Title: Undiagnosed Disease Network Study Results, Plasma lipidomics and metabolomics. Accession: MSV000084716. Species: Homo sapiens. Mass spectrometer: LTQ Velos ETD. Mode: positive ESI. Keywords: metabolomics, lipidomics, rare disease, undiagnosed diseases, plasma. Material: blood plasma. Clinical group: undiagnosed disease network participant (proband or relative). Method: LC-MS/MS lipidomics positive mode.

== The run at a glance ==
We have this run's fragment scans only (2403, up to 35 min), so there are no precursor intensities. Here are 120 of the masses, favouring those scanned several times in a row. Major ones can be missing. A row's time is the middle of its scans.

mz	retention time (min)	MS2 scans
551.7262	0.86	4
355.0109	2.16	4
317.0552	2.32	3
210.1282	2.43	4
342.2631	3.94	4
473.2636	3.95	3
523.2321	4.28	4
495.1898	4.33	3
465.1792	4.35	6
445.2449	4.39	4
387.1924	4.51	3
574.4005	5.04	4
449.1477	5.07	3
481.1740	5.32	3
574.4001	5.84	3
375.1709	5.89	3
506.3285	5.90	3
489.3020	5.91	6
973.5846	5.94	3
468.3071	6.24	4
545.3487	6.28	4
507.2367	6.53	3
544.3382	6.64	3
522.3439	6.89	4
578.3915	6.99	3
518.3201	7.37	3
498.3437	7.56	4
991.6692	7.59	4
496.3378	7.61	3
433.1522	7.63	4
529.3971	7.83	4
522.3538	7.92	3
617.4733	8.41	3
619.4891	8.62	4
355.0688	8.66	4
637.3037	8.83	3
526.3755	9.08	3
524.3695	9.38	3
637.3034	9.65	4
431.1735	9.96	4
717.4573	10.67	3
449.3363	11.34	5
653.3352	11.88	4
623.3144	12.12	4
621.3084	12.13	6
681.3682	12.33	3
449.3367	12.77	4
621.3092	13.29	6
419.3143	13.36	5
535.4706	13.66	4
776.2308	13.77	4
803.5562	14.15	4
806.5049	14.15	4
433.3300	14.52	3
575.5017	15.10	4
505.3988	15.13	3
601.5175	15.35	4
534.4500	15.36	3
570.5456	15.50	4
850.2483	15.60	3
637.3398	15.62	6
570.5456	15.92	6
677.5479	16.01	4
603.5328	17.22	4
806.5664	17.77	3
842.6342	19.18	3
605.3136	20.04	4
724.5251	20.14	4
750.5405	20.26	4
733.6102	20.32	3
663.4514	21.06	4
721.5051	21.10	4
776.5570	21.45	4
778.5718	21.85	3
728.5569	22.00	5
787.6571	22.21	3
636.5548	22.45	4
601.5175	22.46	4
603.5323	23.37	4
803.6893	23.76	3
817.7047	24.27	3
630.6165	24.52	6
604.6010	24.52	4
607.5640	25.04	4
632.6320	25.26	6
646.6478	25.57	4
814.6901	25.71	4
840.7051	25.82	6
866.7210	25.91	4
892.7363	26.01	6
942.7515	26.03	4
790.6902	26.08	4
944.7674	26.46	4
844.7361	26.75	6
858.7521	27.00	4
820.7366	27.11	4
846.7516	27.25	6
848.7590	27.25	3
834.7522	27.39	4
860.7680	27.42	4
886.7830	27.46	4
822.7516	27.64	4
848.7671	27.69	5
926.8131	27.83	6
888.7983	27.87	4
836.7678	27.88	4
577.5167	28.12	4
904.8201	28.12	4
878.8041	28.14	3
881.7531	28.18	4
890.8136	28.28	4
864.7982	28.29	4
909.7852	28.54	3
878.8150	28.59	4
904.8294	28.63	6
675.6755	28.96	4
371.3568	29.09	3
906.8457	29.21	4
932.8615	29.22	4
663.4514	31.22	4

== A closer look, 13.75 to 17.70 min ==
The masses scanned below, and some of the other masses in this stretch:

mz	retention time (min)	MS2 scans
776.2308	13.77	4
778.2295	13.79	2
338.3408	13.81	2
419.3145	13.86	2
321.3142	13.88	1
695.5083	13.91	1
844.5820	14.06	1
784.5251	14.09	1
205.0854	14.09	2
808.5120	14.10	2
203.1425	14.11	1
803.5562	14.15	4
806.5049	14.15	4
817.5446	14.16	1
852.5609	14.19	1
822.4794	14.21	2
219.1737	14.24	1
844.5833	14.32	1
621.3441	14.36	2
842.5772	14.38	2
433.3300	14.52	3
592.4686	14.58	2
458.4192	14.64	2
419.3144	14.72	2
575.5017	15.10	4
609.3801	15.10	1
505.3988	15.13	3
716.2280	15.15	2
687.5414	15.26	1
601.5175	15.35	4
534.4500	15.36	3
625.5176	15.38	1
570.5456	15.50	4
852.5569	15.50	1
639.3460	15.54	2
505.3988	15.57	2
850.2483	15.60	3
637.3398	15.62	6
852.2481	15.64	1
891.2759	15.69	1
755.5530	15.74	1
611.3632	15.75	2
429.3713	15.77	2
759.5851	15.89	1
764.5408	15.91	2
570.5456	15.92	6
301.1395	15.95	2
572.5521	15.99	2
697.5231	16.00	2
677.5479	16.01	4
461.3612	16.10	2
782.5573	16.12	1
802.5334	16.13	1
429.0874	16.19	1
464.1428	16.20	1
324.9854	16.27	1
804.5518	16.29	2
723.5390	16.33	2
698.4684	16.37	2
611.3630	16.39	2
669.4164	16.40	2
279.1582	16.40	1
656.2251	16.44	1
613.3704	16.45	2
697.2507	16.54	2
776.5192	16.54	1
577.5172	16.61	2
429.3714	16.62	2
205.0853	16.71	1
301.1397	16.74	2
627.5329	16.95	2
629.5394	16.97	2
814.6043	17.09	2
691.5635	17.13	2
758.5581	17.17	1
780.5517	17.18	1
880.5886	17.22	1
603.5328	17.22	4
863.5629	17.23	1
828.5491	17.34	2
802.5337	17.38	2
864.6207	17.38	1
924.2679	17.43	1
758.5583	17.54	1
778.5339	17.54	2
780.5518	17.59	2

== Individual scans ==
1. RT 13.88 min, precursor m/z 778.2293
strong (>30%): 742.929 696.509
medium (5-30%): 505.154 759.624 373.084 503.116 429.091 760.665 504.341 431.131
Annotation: Likely siloxane background ion. A better scan would help confirm this.

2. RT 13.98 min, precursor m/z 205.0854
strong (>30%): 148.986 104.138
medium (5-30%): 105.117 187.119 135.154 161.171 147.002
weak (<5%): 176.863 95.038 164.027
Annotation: Tentative composition C12H13O3+. A better scan would help confirm this. Some main peaks are unassigned, so the spectrum may be mixed.

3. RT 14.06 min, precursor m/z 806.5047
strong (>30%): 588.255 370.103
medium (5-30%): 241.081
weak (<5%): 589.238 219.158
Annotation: Tentative composition C48H69N3NaO6+. A better scan would help confirm this.

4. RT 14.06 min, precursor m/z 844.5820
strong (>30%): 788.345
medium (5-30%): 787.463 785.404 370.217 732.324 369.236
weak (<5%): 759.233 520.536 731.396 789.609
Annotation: Tentative composition C49H83NO8P+. A better scan would help confirm this. Some main peaks are unassigned, so the spectrum may be mixed.

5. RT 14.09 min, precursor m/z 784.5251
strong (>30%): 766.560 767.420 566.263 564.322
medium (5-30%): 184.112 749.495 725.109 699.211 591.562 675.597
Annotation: Tentative composition C48H70N3O6+. This ion alone may not settle the call. Some main peaks are unassigned, so the spectrum may be mixed.

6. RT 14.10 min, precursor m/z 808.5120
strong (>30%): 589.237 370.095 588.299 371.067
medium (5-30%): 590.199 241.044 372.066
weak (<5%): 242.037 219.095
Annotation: Tentative composition C48H69N3NaO6+. The selected precursor is its M+2 isotope peak.

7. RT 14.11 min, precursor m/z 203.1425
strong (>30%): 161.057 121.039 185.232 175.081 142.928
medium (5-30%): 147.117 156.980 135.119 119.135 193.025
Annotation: Tentative composition C14H19O+. Possibly formed in the source. Some main peaks are unassigned, so the spectrum may be mixed.

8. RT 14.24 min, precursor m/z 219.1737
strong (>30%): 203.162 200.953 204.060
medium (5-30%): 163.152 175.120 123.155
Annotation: Composition C15H23O+; not identified further. A better scan would help confirm this. Some main peaks are unassigned, so the spectrum may be mixed.

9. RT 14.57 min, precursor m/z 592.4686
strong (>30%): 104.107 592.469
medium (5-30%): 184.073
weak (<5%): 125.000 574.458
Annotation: [M+H]+ of LPC O-24:1, C32H66NO6P.
Peak formulas, by exact mass:
- 104.107 = C5H14NO+
- 125.000 = C2H6O4P+
- 184.073 = C5H15NO4P+
- 592.469 = C32H67NO6P+ precursor

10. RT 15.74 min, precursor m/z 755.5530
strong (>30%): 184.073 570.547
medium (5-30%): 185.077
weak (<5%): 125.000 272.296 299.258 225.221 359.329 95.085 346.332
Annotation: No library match. Ranked ion formulas (unconfirmed): C38H80N2O10P+ 0.08.

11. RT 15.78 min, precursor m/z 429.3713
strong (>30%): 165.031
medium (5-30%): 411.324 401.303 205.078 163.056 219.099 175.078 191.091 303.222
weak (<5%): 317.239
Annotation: Composition C29H49O2+; not identified further. A better scan would help confirm this. Some main peaks are unassigned, so the spectrum may be mixed.

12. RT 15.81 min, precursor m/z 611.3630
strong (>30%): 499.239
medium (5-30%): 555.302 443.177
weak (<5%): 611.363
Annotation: Tentative composition C40H52O3P+.
Peak formulas, by exact mass:
- 443.177 = C28H28O3P+
- 499.239 = C32H36O3P+
- 555.302 = C36H44O3P+
- 611.363 = C40H52O3P+ precursor
Possible structures for C40H51O3P [M+H]+ (probability):
- CC(C)(C)c1ccc(OP(Oc2ccc(-c3ccccc3)cc2)Oc2ccc(C(C)(C)C)cc2C(C)(C)C)c(C(C)(C)C)c1 (in silico), p=0.10
- none of these, p=0.90

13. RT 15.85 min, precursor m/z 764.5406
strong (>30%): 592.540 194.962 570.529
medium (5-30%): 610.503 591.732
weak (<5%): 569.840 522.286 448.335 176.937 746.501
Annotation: Tentative composition C40H79NO10P+. A better scan would help confirm this.
Peak formulas, by exact mass:
- 592.540 = C34H75NO4P+
- 610.503 = C36H68NO6+

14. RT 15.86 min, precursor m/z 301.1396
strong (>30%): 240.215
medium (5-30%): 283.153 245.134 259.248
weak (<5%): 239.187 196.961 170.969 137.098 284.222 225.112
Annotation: Tentative composition C16H22NaO4+. A better scan would help confirm this.

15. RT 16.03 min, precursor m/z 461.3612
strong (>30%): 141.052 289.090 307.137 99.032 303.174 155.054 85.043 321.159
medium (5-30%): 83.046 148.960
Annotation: Composition C29H49O4+; not identified further. A better scan would help confirm this. Some main peaks are unassigned, so the spectrum may be mixed.

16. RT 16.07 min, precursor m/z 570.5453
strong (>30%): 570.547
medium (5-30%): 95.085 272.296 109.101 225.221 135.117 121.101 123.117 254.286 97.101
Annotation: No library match. No formula scored well. Fragments with one fitting formula: 135.117 C10H15+, 123.117 C9H15+, 121.101 C9H13+, 109.101 C8H13+, 97.101 C7H13+, 95.085 C7H11+.

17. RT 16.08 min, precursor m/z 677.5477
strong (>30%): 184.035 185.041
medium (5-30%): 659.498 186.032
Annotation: Likely inorganic or metal-containing ion. A better scan would help confirm this.

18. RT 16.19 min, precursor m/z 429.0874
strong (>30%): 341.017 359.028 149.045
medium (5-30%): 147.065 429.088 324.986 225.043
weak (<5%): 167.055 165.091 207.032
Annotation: Likely siloxane background ion.

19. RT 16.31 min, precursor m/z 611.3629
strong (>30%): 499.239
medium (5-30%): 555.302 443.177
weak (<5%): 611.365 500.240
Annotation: Tentative composition C40H52O3P+.
Peak formulas, by exact mass:
- 443.177 = C28H28O3P+
- 499.239 = C32H36O3P+
- 555.302 = C36H44O3P+
- 611.365 = C40H52O3P+ precursor
Possible structures for C40H51O3P [M+H]+ (probability):
- CC(C)(C)c1ccc(OP(Oc2ccc(-c3ccccc3)cc2)Oc2ccc(C(C)(C)C)cc2C(C)(C)C)c(C(C)(C)C)c1 (in silico), p=0.10
- none of these, p=0.90

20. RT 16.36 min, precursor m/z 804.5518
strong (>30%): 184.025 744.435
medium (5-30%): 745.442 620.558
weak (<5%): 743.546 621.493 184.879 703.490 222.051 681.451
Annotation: Composition C46H79NO8P+; not identified further. A better scan would help confirm this.

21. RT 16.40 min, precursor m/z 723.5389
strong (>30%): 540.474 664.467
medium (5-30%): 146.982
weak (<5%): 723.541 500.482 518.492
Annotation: Tentatively the lipid SM 34:2;O2 (C39H77N2O6P, [M+Na]+).
Peak formulas, by exact mass:
- 146.982 = C2H5NaO4P+
- 540.474 = C34H63NNaO2+
- 664.467 = C36H68NNaO6P+
- 723.541 = C39H77N2NaO6P+ precursor

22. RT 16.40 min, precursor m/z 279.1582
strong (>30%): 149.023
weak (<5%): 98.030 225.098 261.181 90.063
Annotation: C16H23O4+; most likely C16H22O4 as [M+H]+. No structure assigned.
Peak formulas, by exact mass:
- 149.023 = C8H5O3+
Possible structures for C16H22O4 [M+H]+ (probability):
- Dibutyl phthalate, CCCCOC(=O)c1ccccc1C(=O)OCCCC, p=0.27
- Diisobutyl phthalate, CC(C)COC(=O)c1ccccc1C(=O)OCC(C)C, p=0.08
- Octyl hydrogen phthalate, CCCCCCCCOC(=O)c1ccccc1C(=O)O, p=0.07
- none of these, p=0.58

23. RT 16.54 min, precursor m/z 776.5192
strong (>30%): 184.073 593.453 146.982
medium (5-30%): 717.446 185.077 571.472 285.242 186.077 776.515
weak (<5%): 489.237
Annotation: Composition C42H76NNaO8P+; not identified further. Likely class: Glycerophospholipids.
Peak formulas, by exact mass:
- 146.982 = C2H5NaO4P+
- 285.242 = C17H33O3+
- 571.472 = C37H63O4+
- 717.446 = C39H67NaO8P+
- 776.515 = C42H76NNaO8P+ precursor

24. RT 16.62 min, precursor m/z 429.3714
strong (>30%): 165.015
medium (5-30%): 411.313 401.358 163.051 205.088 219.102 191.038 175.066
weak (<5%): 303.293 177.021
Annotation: Composition C29H49O2+; not identified further. A better scan would help confirm this. Some main peaks are unassigned, so the spectrum may be mixed.

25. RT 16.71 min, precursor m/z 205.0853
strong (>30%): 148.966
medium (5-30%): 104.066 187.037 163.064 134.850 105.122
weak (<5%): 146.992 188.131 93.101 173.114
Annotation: Tentative composition C12H13O3+. A better scan would help confirm this. Some main peaks are unassigned, so the spectrum may be mixed.

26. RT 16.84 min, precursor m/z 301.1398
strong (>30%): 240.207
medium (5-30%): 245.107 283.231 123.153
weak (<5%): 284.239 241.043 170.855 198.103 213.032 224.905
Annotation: Composition C16H22NaO4+; not identified further. This ion alone may not settle the call.

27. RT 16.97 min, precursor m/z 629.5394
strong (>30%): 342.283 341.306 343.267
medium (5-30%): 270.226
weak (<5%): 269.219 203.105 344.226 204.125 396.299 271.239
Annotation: Tentative composition C41H71O4+. The selected precursor is its M+2 isotope peak.

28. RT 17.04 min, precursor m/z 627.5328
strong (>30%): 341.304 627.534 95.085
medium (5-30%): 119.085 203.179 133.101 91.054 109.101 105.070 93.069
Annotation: Composition C41H71O4+; not identified further.
Peak formulas, by exact mass:
- 91.054 = C7H7+
- 93.069 = C7H9+
- 95.085 = C7H11+
- 105.070 = C8H9+
- 109.101 = C8H13+
- 119.085 = C9H11+
- 133.101 = C10H13+
- 203.179 = C15H23+
- 341.304 = C21H41O3+
- 627.534 = C41H71O4+ precursor

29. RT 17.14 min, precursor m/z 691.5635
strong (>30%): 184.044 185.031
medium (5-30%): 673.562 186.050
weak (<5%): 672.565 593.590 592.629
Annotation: Likely inorganic or metal-containing ion. A better scan would help confirm this.

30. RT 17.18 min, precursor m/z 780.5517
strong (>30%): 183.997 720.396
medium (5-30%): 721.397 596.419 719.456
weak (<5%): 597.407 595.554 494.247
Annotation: Tentative composition C44H79NO8P+. A better scan would help confirm this. Some main peaks are unassigned, so the spectrum may be mixed.

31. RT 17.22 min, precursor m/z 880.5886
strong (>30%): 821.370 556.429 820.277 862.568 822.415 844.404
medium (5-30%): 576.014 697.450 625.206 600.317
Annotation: Tentative composition C45H87NO13P+. A better scan would help confirm this.

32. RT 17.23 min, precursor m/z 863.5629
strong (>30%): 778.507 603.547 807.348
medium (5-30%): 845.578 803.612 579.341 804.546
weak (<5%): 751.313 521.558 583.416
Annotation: Tentative composition C45H84O13P+. A better scan would help confirm this.

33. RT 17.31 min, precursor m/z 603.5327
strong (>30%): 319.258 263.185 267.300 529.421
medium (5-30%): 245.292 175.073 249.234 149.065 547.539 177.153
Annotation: Tentative composition C39H71O4+. Some main peaks are unassigned, so the spectrum may be mixed.

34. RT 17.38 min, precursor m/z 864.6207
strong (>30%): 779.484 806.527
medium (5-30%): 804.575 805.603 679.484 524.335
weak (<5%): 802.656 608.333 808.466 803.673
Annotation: Tentative composition C46H90NO11S+. A better scan would help confirm this. Some main peaks are unassigned, so the spectrum may be mixed.

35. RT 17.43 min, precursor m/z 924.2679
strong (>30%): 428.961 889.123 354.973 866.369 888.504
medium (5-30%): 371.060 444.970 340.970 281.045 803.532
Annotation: Likely siloxane background ion. A better scan would help confirm this.

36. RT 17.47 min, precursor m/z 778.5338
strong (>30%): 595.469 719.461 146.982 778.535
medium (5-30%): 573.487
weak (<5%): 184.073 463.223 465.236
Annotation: Tentative composition C42H78NNaO8P+. Likely class: Glycerophospholipids.
Peak formulas, by exact mass:
- 146.982 = C2H5NaO4P+
- 573.487 = C37H65O4+
- 719.461 = C39H69NaO8P+
- 778.535 = C42H78NNaO8P+ precursor

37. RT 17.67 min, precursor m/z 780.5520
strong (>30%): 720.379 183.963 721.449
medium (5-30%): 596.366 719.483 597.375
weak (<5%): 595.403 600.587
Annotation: Tentative composition C44H79NO8P+. Some main peaks are unassigned, so the spectrum may be mixed.

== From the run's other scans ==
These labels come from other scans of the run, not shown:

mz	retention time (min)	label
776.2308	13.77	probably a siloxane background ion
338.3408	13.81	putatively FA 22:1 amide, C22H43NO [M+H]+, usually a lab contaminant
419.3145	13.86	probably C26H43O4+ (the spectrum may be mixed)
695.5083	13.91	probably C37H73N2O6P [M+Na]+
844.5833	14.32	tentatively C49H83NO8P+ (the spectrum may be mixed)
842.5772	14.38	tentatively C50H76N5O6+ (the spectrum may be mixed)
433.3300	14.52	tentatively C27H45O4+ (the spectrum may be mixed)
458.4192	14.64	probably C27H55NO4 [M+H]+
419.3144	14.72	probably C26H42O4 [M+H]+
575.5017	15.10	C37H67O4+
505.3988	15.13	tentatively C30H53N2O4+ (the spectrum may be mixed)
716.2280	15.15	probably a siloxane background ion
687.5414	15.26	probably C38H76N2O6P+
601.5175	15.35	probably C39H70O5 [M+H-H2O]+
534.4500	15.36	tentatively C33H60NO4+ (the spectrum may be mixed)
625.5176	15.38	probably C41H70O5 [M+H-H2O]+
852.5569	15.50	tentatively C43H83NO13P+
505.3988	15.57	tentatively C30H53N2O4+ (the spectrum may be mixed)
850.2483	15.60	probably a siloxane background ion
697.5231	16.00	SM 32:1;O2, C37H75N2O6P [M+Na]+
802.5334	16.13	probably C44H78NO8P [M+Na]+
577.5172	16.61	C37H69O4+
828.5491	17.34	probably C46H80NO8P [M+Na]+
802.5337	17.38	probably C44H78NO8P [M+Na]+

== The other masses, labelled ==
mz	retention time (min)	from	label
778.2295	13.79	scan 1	probably a siloxane background ion
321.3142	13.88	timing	probably [M+H-NH3]+ of the molecule that gives 338.3408 (putatively FA 22:1 amide), usually a lab contaminant
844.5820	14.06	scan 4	tentatively C49H83NO8P+ (the spectrum may be mixed)
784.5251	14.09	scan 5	tentatively C48H70N3O6+ (the spectrum may be mixed)
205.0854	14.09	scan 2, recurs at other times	tentatively C12H13O3+ (the spectrum may be mixed) (perhaps background, or a peak's tail)
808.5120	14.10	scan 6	perhaps an isotope peak of C48H69N3NaO6+
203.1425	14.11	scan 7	tentatively C14H19O+ (the spectrum may be mixed)
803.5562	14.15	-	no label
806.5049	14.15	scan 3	tentatively C48H69N3NaO6+
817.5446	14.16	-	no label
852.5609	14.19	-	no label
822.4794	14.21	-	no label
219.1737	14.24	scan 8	probably C15H23O+ (the spectrum may be mixed)
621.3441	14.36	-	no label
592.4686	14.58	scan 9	LPC O-24:1, C32H66NO6P [M+H]+
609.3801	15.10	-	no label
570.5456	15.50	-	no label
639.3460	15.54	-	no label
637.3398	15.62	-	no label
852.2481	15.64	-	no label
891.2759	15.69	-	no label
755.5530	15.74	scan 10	no label
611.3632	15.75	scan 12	tentatively C40H52O3P+
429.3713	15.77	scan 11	probably C29H49O2+ (the spectrum may be mixed)
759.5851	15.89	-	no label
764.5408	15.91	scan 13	tentatively C40H79NO10P+
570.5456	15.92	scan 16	no label
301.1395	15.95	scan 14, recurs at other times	tentatively C16H22NaO4+ (perhaps background, or a peak's tail)
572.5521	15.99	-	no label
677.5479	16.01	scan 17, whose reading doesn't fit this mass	no label
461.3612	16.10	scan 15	probably C29H49O4+ (the spectrum may be mixed)
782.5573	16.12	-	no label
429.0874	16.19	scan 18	probably a siloxane background ion
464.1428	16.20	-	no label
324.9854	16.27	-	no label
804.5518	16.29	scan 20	probably C46H79NO8P+
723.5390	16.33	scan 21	tentatively SM 34:2;O2, C39H77N2O6P [M+Na]+
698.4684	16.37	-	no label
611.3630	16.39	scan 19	tentatively C40H52O3P+
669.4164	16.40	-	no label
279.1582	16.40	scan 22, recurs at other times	probably C16H22O4 [M+H]+ (perhaps background, or a peak's tail)
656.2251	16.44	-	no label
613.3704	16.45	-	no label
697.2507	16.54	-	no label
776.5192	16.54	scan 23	C42H76NNaO8P+
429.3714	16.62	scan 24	probably C29H49O2+ (the spectrum may be mixed)
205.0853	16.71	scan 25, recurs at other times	tentatively C12H13O3+ (the spectrum may be mixed) (perhaps background, or a peak's tail)
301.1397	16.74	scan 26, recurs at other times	probably C16H22NaO4+ (perhaps background, or a peak's tail)
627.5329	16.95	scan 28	C41H71O4+
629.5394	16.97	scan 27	perhaps an isotope peak of C41H71O4+
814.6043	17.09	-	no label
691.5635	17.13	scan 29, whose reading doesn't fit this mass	no label
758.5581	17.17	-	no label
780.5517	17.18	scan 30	tentatively C44H79NO8P+ (the spectrum may be mixed)
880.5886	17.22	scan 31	tentatively C45H87NO13P+
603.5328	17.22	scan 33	tentatively C39H71O4+ (the spectrum may be mixed)
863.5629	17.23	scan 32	tentatively C45H84O13P+
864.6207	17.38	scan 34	tentatively C46H90NO11S+ (the spectrum may be mixed)
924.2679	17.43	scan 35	probably a siloxane background ion
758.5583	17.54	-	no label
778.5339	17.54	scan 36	tentatively C42H78NNaO8P+
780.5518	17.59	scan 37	tentatively C44H79NO8P+ (the spectrum may be mixed)

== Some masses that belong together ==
- At 13.81 min, 2 masses probably come from one molecule, putatively FA 22:1 amide (C22H43NO), usually a lab contaminant: 338.3408 [M+H]+ and 321.3142 [M+H-NH3]+.